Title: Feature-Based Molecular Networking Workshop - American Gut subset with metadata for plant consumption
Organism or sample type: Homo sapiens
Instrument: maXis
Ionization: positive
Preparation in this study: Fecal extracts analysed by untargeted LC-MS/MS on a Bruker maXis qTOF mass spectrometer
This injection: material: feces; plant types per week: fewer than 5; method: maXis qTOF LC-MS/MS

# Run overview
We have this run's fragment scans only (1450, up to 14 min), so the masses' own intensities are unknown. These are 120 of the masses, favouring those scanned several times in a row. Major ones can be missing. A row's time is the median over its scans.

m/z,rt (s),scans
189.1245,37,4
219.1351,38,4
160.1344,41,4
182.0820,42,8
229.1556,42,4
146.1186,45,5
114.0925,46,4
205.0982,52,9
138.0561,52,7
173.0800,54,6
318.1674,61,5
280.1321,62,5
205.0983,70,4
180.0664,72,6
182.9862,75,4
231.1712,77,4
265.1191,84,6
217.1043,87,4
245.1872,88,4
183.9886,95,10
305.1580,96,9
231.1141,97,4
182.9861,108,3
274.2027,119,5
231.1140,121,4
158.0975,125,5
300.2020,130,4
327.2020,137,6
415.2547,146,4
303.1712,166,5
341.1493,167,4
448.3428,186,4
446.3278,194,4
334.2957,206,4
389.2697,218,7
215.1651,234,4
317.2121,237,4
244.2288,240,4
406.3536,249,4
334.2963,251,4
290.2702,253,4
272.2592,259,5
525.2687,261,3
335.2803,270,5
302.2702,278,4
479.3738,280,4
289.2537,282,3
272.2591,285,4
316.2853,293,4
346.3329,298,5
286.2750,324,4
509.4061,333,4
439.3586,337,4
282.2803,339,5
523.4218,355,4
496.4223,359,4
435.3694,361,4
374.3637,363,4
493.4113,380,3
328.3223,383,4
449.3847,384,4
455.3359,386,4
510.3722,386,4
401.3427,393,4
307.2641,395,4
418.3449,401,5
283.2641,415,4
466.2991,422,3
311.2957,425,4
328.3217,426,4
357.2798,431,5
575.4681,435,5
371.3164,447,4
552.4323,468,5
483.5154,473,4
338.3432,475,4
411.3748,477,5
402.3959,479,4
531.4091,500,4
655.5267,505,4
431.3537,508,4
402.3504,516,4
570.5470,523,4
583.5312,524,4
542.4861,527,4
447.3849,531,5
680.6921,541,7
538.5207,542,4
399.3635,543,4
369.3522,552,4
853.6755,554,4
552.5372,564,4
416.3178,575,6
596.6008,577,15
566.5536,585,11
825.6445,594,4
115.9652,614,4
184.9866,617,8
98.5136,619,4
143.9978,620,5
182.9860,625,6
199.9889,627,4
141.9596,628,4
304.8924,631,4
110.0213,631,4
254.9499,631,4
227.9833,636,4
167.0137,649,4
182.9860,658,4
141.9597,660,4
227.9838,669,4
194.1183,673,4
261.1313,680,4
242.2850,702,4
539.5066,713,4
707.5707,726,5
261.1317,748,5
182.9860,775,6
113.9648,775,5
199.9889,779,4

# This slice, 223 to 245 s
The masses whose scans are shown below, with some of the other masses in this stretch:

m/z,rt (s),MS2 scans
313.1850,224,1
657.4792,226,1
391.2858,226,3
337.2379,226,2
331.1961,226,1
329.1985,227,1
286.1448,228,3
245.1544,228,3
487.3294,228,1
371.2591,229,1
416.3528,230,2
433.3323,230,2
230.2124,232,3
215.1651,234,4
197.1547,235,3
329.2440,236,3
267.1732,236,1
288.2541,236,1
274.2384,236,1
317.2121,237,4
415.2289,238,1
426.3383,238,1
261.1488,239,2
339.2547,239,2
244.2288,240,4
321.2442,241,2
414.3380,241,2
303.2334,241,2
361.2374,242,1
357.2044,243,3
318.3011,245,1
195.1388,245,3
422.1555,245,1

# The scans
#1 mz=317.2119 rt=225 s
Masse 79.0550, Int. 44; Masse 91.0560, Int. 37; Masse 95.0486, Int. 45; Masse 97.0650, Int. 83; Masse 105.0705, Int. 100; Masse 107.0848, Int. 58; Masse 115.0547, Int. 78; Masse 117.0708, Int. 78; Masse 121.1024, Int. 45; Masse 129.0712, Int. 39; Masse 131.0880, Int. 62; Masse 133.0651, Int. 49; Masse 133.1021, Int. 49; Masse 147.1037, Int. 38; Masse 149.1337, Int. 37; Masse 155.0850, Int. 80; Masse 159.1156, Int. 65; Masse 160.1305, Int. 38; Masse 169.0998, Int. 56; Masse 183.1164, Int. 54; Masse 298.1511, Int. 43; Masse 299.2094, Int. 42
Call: Composition C20H29O3+; not identified further.

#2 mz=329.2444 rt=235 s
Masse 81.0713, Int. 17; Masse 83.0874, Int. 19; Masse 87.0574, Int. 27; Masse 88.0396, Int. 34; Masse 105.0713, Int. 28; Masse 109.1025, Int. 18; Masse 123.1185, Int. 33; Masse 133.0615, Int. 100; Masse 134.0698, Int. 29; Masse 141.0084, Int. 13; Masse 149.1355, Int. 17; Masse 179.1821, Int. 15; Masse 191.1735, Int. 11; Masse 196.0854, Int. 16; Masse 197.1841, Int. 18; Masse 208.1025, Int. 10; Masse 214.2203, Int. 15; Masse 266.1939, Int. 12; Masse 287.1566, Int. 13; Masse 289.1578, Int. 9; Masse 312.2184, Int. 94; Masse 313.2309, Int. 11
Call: Likely formula C17H32N2O4 ([M+H]+, ion C17H33N2O4+).
Annotated peaks:
  312.2184 C17H30NO4+
  133.0615 C4H9N2O3+
  123.1185 C9H15+
  109.1025 C8H13+
  105.0713 C8H9+
  88.0396 C3H6NO2+
  81.0713 C6H9+

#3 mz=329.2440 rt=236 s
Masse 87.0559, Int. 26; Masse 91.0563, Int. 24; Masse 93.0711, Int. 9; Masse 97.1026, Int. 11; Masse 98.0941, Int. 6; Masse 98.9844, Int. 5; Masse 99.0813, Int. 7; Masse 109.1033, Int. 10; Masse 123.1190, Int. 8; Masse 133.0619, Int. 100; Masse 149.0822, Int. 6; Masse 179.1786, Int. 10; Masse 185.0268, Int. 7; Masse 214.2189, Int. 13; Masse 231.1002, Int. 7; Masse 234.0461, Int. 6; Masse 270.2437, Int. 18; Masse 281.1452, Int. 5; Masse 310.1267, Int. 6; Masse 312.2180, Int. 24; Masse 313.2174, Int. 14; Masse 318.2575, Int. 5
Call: Likely formula C17H32N2O4 ([M+H]+, ion C17H33N2O4+).
Annotated peaks:
  312.2180 C17H30NO4+
  270.2437 C16H32NO2+
  214.2189 C13H28NO+
  149.0822 C6H13O4+
  133.0619 C4H9N2O3+
  99.0813 C6H11O+
  97.1026 C7H13+
  93.0711 C7H9+
  87.0559 C3H7N2O+

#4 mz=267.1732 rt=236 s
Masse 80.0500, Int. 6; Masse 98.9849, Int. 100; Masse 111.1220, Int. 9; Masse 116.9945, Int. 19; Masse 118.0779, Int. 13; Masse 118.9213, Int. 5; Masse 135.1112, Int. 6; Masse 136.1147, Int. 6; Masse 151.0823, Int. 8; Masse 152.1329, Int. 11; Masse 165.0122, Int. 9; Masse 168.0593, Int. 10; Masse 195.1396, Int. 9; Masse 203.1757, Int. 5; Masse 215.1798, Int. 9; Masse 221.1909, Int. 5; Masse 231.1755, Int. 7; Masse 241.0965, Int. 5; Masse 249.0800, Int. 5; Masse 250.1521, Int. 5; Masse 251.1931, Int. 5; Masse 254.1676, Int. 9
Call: Tentative composition C12H28O4P+.
Structure candidates for C12H27O4P [M+H]+, most likely first:
  26% Tributyl phosphate, CCCCOP(=O)(OCCCC)OCCCC
  74% none of these
Annotated peaks:
  118.0779 C9H10+•
  98.9849 H4O4P+

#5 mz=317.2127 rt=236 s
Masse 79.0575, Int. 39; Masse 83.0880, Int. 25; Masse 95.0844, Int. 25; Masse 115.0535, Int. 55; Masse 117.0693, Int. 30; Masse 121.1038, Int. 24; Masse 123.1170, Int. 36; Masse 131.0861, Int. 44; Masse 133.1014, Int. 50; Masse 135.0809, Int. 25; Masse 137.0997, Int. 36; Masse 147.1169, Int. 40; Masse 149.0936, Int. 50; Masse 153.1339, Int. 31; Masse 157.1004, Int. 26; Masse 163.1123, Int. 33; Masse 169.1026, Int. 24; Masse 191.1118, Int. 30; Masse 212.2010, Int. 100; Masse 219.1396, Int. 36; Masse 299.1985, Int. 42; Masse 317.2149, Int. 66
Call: Likely formula C20H28O3 ([M+H]+, ion C20H29O3+).

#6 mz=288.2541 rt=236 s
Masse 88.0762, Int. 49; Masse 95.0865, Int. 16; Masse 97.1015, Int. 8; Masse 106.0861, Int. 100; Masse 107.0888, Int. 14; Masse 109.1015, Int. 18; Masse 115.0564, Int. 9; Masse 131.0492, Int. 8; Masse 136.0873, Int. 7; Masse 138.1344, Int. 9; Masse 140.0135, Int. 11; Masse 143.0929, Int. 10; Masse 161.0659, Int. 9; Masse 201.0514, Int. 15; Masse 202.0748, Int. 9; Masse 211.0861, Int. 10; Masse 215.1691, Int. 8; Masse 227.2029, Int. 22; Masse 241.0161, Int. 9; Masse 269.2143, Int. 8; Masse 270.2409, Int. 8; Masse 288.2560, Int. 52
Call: Tentatively Lauryl diethanolamide, CCCCCCCCCCCC(=O)N(CCO)CCO or a related isomer (C16H33NO3, [M+H]+).
Annotated peaks:
  288.2560 C16H34NO3+ precursor
  227.2029 C14H27O2+
  109.1015 C8H13+
  106.0861 C4H12NO2+
  97.1015 C7H13+
  95.0865 C7H11+
  88.0762 C4H10NO+

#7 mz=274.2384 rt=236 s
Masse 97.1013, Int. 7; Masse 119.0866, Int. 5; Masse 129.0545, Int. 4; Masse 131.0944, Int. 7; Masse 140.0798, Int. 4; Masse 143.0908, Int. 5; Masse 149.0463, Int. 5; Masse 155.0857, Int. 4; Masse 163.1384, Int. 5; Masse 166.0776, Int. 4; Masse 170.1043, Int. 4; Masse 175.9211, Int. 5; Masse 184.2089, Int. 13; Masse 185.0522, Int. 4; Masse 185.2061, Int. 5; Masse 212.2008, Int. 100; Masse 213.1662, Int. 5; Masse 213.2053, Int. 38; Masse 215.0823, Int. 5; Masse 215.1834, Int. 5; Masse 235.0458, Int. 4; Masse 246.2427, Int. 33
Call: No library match. Formula: undetermined. Fragments with one fitting formula: 97.1013 C7H13+.

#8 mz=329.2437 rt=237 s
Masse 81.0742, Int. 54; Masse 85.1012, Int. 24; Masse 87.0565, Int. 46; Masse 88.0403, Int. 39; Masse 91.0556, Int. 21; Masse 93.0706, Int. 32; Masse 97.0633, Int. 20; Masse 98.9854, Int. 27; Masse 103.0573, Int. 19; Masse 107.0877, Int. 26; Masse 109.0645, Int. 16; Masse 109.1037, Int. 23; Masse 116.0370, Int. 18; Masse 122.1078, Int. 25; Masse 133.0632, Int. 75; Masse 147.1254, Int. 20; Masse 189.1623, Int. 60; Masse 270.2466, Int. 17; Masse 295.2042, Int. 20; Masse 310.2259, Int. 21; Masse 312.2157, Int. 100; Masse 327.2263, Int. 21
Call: Composition C17H33N2O4+; not identified further.

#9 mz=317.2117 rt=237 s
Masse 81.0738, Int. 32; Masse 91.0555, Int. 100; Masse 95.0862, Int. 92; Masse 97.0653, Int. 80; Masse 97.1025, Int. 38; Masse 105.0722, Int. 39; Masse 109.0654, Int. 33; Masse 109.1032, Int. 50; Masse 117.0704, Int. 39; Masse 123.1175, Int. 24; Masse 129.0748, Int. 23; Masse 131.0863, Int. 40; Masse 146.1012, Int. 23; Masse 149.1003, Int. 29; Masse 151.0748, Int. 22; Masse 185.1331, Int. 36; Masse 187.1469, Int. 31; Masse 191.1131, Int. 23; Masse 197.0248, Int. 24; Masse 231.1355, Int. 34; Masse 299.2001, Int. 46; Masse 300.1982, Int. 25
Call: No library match. Ranked ion formulas (unconfirmed): C20H29O3+ 0.77. Assuming C20H29O3+: assigned product ions: 185.1331 C14H17+, 131.0863 C10H11+, 123.1175 C9H15+, 117.0704 C9H9+, 109.0654 C7H9O+, 97.1025 C7H13+, 97.0653 C6H9O+, 95.0862 C7H11+, 91.0555 C7H7+.

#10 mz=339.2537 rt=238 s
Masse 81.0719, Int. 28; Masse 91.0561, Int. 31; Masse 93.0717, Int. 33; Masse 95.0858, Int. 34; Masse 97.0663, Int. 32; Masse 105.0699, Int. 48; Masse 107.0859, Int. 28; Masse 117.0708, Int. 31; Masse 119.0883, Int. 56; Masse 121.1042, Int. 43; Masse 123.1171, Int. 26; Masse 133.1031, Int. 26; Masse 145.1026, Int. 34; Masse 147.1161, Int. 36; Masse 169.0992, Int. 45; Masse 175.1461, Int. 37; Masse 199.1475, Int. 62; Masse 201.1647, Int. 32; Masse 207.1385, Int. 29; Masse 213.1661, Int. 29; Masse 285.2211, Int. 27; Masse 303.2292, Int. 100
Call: Composition C20H35O4+; not identified further.

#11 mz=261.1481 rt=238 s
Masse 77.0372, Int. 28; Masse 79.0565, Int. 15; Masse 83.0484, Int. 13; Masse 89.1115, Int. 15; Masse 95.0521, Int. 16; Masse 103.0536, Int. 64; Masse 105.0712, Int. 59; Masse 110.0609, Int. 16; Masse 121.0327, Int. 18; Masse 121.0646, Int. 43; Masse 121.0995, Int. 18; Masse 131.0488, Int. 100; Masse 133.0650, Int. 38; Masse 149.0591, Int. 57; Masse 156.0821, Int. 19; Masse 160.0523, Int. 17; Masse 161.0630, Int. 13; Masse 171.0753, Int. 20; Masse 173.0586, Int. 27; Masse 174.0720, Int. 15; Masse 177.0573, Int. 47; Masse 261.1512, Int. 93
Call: Composition C16H21O3+; not identified further. This scan alone may not settle the call.

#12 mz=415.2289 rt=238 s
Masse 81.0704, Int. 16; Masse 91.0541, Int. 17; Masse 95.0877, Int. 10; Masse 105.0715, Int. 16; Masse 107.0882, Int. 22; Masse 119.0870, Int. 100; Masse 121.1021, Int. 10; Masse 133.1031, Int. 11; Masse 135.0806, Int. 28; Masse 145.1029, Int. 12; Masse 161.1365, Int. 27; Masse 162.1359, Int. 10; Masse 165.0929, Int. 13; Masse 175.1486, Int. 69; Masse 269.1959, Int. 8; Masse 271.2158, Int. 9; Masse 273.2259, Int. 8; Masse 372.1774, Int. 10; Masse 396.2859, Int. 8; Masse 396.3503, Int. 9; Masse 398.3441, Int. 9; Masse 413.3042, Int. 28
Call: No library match. Formula: undetermined. Fragments with one fitting formula: 165.0929 C10H13O2+, 145.1029 C11H13+, 121.1021 C9H13+, 119.0870 C9H11+, 91.0541 C7H7+, 81.0704 C6H9+.

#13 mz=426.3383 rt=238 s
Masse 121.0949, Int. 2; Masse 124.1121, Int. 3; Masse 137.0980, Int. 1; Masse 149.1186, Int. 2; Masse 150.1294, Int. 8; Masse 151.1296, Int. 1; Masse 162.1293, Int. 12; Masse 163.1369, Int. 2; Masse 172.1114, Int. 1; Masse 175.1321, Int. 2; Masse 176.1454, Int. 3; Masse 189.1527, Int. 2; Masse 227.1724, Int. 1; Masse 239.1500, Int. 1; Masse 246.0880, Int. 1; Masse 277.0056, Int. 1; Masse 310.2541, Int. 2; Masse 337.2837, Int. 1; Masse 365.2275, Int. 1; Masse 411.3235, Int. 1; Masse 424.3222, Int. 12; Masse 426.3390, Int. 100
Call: Tentative composition C28H44NO2+.
Annotated peaks:
  426.3390 C28H44NO2+ precursor
  310.2541 C22H32N+
  189.1527 C13H19N+•
  176.1454 C12H18N+
  163.1369 C11H17N+•
  162.1293 C11H16N+
  150.1294 C10H16N+
  124.1121 C8H14N+

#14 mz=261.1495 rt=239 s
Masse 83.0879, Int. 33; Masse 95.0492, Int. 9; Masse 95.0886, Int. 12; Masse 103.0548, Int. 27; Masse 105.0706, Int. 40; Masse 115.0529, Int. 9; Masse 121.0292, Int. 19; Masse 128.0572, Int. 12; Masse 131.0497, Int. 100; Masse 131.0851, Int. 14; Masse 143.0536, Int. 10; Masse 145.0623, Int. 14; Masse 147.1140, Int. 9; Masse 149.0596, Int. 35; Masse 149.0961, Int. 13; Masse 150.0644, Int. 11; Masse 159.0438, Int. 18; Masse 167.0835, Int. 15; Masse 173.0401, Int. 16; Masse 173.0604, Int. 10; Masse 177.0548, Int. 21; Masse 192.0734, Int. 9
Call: Likely formula C16H20O3 ([M+H]+, ion C16H21O3+).
Annotated peaks:
  177.0548 C10H9O3+
  173.0604 C11H9O2+
  149.0961 C10H13O+
  149.0596 C9H9O2+
  131.0497 C9H7O+
  121.0292 C7H5O2+
  105.0706 C8H9+
  103.0548 C8H7+
  95.0492 C6H7O+

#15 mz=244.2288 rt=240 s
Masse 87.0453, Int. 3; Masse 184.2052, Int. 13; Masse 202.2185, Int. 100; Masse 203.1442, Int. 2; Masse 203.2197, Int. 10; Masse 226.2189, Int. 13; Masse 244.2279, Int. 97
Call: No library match. Ranked ion formulas (unconfirmed): C14H30NO2+ 0.59. Top candidate: [M+H]+ of C14H29NO2. Assuming C14H30NO2+: assigned ions: 226.2189 C14H28NO+, 202.2185 C12H28NO+. Losses from the precursor: H2O to 226.2189, C2H2O to 202.2185.

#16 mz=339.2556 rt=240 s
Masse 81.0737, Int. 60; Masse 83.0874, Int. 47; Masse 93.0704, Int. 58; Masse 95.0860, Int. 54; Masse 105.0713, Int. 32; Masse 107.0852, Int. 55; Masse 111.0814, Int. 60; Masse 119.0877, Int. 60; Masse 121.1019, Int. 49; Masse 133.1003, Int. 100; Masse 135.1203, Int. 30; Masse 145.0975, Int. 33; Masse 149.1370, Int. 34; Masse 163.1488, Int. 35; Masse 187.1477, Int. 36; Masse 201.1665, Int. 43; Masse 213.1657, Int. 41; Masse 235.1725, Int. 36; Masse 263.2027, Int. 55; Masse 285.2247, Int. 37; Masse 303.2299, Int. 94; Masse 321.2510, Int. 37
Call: Tentative composition C20H35O4+.

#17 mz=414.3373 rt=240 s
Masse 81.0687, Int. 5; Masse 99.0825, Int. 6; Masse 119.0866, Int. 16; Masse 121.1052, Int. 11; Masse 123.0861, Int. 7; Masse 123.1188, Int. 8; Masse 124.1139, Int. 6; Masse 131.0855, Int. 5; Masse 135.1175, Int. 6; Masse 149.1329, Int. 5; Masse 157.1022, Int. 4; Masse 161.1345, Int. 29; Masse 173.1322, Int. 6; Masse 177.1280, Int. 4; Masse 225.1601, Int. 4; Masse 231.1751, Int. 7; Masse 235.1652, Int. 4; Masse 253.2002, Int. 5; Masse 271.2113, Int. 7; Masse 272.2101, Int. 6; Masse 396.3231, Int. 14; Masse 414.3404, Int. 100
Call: Composition C27H44NO2+; not identified further.

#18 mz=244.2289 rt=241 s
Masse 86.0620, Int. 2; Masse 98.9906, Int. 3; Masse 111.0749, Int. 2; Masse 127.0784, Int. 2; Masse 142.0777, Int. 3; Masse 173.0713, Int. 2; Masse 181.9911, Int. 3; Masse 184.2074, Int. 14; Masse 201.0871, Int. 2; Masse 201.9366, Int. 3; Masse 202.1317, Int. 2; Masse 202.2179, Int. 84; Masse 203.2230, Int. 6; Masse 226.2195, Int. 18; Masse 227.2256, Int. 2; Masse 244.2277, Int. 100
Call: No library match. Ranked ion formulas (unconfirmed): C14H30NO2+ 0.51. Top candidate: [M+H]+ of C14H29NO2. Assuming C14H30NO2+: assigned ions: 202.2179 C12H28NO+, 184.2074 C12H26N+. Losses from the precursor: H2O to 226.2195, C2H2O to 202.2179, C2H4O2 to 184.2074.

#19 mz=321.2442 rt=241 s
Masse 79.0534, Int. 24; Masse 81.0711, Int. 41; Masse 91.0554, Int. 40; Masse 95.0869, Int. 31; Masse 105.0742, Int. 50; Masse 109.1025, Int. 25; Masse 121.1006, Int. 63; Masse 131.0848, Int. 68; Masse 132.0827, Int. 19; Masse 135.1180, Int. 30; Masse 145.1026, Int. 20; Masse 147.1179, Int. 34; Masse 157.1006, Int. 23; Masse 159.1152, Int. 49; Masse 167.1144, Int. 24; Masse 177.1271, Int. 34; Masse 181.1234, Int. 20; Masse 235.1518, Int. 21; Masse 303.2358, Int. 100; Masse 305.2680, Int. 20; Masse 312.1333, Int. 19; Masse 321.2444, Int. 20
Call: Composition C20H33O3+; not identified further.

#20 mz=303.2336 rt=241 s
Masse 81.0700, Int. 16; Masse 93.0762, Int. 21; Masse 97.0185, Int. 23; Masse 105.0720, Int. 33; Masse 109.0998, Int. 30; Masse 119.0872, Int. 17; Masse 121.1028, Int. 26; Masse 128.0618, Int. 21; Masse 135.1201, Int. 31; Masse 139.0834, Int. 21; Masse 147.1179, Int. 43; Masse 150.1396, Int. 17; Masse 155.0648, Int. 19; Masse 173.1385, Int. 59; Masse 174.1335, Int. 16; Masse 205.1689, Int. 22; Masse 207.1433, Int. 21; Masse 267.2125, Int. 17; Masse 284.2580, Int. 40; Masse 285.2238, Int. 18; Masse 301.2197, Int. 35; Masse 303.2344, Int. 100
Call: Tentative composition C20H31O2+. Some main peaks are unassigned, so the spectrum may be mixed.

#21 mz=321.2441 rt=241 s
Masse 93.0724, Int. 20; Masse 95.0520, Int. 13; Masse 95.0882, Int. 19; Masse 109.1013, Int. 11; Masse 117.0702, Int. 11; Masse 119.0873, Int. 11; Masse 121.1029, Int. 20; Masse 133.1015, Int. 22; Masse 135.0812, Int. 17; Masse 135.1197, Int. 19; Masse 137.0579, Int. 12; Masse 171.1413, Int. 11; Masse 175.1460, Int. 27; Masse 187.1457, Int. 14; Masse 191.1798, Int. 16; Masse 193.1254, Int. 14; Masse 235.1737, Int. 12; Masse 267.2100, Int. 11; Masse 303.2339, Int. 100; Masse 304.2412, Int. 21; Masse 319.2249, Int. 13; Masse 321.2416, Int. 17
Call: Composition C20H33O3+; not identified further.

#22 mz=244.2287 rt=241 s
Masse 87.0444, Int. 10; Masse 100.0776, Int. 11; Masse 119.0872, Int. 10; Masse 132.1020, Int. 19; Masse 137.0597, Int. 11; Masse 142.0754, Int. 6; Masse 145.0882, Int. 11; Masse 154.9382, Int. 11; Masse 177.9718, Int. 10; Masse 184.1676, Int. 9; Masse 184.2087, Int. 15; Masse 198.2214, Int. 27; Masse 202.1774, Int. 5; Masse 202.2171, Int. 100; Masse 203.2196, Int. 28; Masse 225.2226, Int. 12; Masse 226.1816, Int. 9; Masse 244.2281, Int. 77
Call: Tentative composition C14H30NO2+. This scan alone may not settle the call.
Annotated peaks:
  244.2281 C14H30NO2+ precursor
  202.2171 C12H28NO+
  132.1020 C6H14NO2+
  119.0872 C9H11+
  87.0444 C4H7O2+

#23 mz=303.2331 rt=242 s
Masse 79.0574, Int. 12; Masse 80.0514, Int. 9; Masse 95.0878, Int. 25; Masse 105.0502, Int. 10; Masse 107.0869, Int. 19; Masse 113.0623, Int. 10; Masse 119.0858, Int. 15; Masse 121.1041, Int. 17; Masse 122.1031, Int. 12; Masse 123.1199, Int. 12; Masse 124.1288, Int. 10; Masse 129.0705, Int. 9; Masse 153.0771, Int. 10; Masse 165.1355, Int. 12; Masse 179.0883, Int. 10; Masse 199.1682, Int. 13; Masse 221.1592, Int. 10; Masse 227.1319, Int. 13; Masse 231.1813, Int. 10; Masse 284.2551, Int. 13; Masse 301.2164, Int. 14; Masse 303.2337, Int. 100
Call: Composition C20H31O2+; not identified further.

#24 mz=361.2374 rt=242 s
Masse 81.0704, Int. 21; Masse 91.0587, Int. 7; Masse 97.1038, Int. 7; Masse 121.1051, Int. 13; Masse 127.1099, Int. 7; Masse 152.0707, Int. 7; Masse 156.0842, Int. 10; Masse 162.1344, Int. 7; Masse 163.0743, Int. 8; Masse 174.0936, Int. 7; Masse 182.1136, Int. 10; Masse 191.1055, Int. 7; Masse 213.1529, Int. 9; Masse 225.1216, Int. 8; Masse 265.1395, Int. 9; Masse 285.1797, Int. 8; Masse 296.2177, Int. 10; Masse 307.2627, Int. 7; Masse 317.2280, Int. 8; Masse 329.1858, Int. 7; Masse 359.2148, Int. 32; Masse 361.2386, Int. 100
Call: Tentative composition C20H34NaO4+. This ion alone may not settle the call.

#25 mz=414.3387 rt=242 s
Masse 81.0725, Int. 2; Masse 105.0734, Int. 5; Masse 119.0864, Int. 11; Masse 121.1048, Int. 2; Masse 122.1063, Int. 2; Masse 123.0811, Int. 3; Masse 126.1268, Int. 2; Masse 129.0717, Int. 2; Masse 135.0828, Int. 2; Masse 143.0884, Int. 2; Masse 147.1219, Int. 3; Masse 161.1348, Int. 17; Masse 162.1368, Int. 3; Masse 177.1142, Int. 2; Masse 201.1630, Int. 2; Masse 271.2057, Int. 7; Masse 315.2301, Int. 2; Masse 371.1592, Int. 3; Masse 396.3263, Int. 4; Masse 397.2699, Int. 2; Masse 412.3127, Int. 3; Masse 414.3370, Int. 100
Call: Tentative composition C27H44NO2+.

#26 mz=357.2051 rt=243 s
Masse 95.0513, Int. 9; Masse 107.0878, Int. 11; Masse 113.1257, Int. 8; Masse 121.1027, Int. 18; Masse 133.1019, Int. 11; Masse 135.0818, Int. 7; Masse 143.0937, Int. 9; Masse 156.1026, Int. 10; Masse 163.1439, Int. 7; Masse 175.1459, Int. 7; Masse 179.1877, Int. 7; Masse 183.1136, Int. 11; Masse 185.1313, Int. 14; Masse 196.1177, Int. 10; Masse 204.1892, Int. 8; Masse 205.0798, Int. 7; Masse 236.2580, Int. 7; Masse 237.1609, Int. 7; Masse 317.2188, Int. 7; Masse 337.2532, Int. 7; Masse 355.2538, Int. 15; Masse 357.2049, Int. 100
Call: Tentative composition C20H30NaO4+.

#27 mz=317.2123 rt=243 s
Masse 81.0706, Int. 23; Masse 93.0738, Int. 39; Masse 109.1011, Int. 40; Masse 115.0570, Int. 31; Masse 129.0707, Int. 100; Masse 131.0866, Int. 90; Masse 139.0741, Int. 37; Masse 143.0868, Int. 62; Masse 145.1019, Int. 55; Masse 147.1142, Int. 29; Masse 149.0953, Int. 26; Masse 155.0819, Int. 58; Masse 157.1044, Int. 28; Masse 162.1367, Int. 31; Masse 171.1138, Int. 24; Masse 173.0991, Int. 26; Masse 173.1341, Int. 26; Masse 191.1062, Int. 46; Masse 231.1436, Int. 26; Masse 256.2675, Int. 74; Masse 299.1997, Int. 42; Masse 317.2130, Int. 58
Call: Likely formula C20H28O3 ([M+H]+, ion C20H29O3+).

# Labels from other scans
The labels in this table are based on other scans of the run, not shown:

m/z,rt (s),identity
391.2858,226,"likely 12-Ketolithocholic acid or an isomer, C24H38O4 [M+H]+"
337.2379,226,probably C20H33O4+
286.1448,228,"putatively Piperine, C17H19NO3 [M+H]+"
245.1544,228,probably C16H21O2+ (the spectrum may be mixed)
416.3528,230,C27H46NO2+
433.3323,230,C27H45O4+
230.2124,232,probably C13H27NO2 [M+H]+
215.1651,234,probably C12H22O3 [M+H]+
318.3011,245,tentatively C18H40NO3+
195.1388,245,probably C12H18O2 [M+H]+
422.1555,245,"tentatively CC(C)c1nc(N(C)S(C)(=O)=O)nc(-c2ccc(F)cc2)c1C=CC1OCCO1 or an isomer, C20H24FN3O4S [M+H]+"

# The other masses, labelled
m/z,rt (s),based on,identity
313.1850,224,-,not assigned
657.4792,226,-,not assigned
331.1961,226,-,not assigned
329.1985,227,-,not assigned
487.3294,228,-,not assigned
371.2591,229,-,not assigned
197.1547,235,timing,probably [M+H-H2O]+ of the molecule that gives 215.1651 (C12H22O3)
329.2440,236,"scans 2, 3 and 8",probably C17H32N2O4 [M+H]+
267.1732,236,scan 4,tentatively C12H28O4P+
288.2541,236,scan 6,"tentatively Lauryl diethanolamide or an isomer, C16H33NO3 [M+H]+, usually a lab contaminant"
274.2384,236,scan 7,not assigned
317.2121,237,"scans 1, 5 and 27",probably C20H28O3 [M+H]+
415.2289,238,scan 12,not assigned
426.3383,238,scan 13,tentatively C28H44NO2+
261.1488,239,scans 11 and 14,probably C16H20O3 [M+H]+
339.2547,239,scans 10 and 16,probably C20H35O4+
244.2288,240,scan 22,tentatively C14H30NO2+
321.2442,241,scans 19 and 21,probably C20H33O3+
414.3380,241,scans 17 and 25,probably C27H44NO2+
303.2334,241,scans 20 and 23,tentatively C20H31O2+ (the spectrum may be mixed)
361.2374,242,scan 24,tentatively C20H34NaO4+
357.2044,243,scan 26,tentatively C20H30NaO4+

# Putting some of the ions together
- At 234 s, 2 masses probably come from one molecule, C12H22O3: 215.1651 [M+H]+ and 197.1547 [M+H-H2O]+.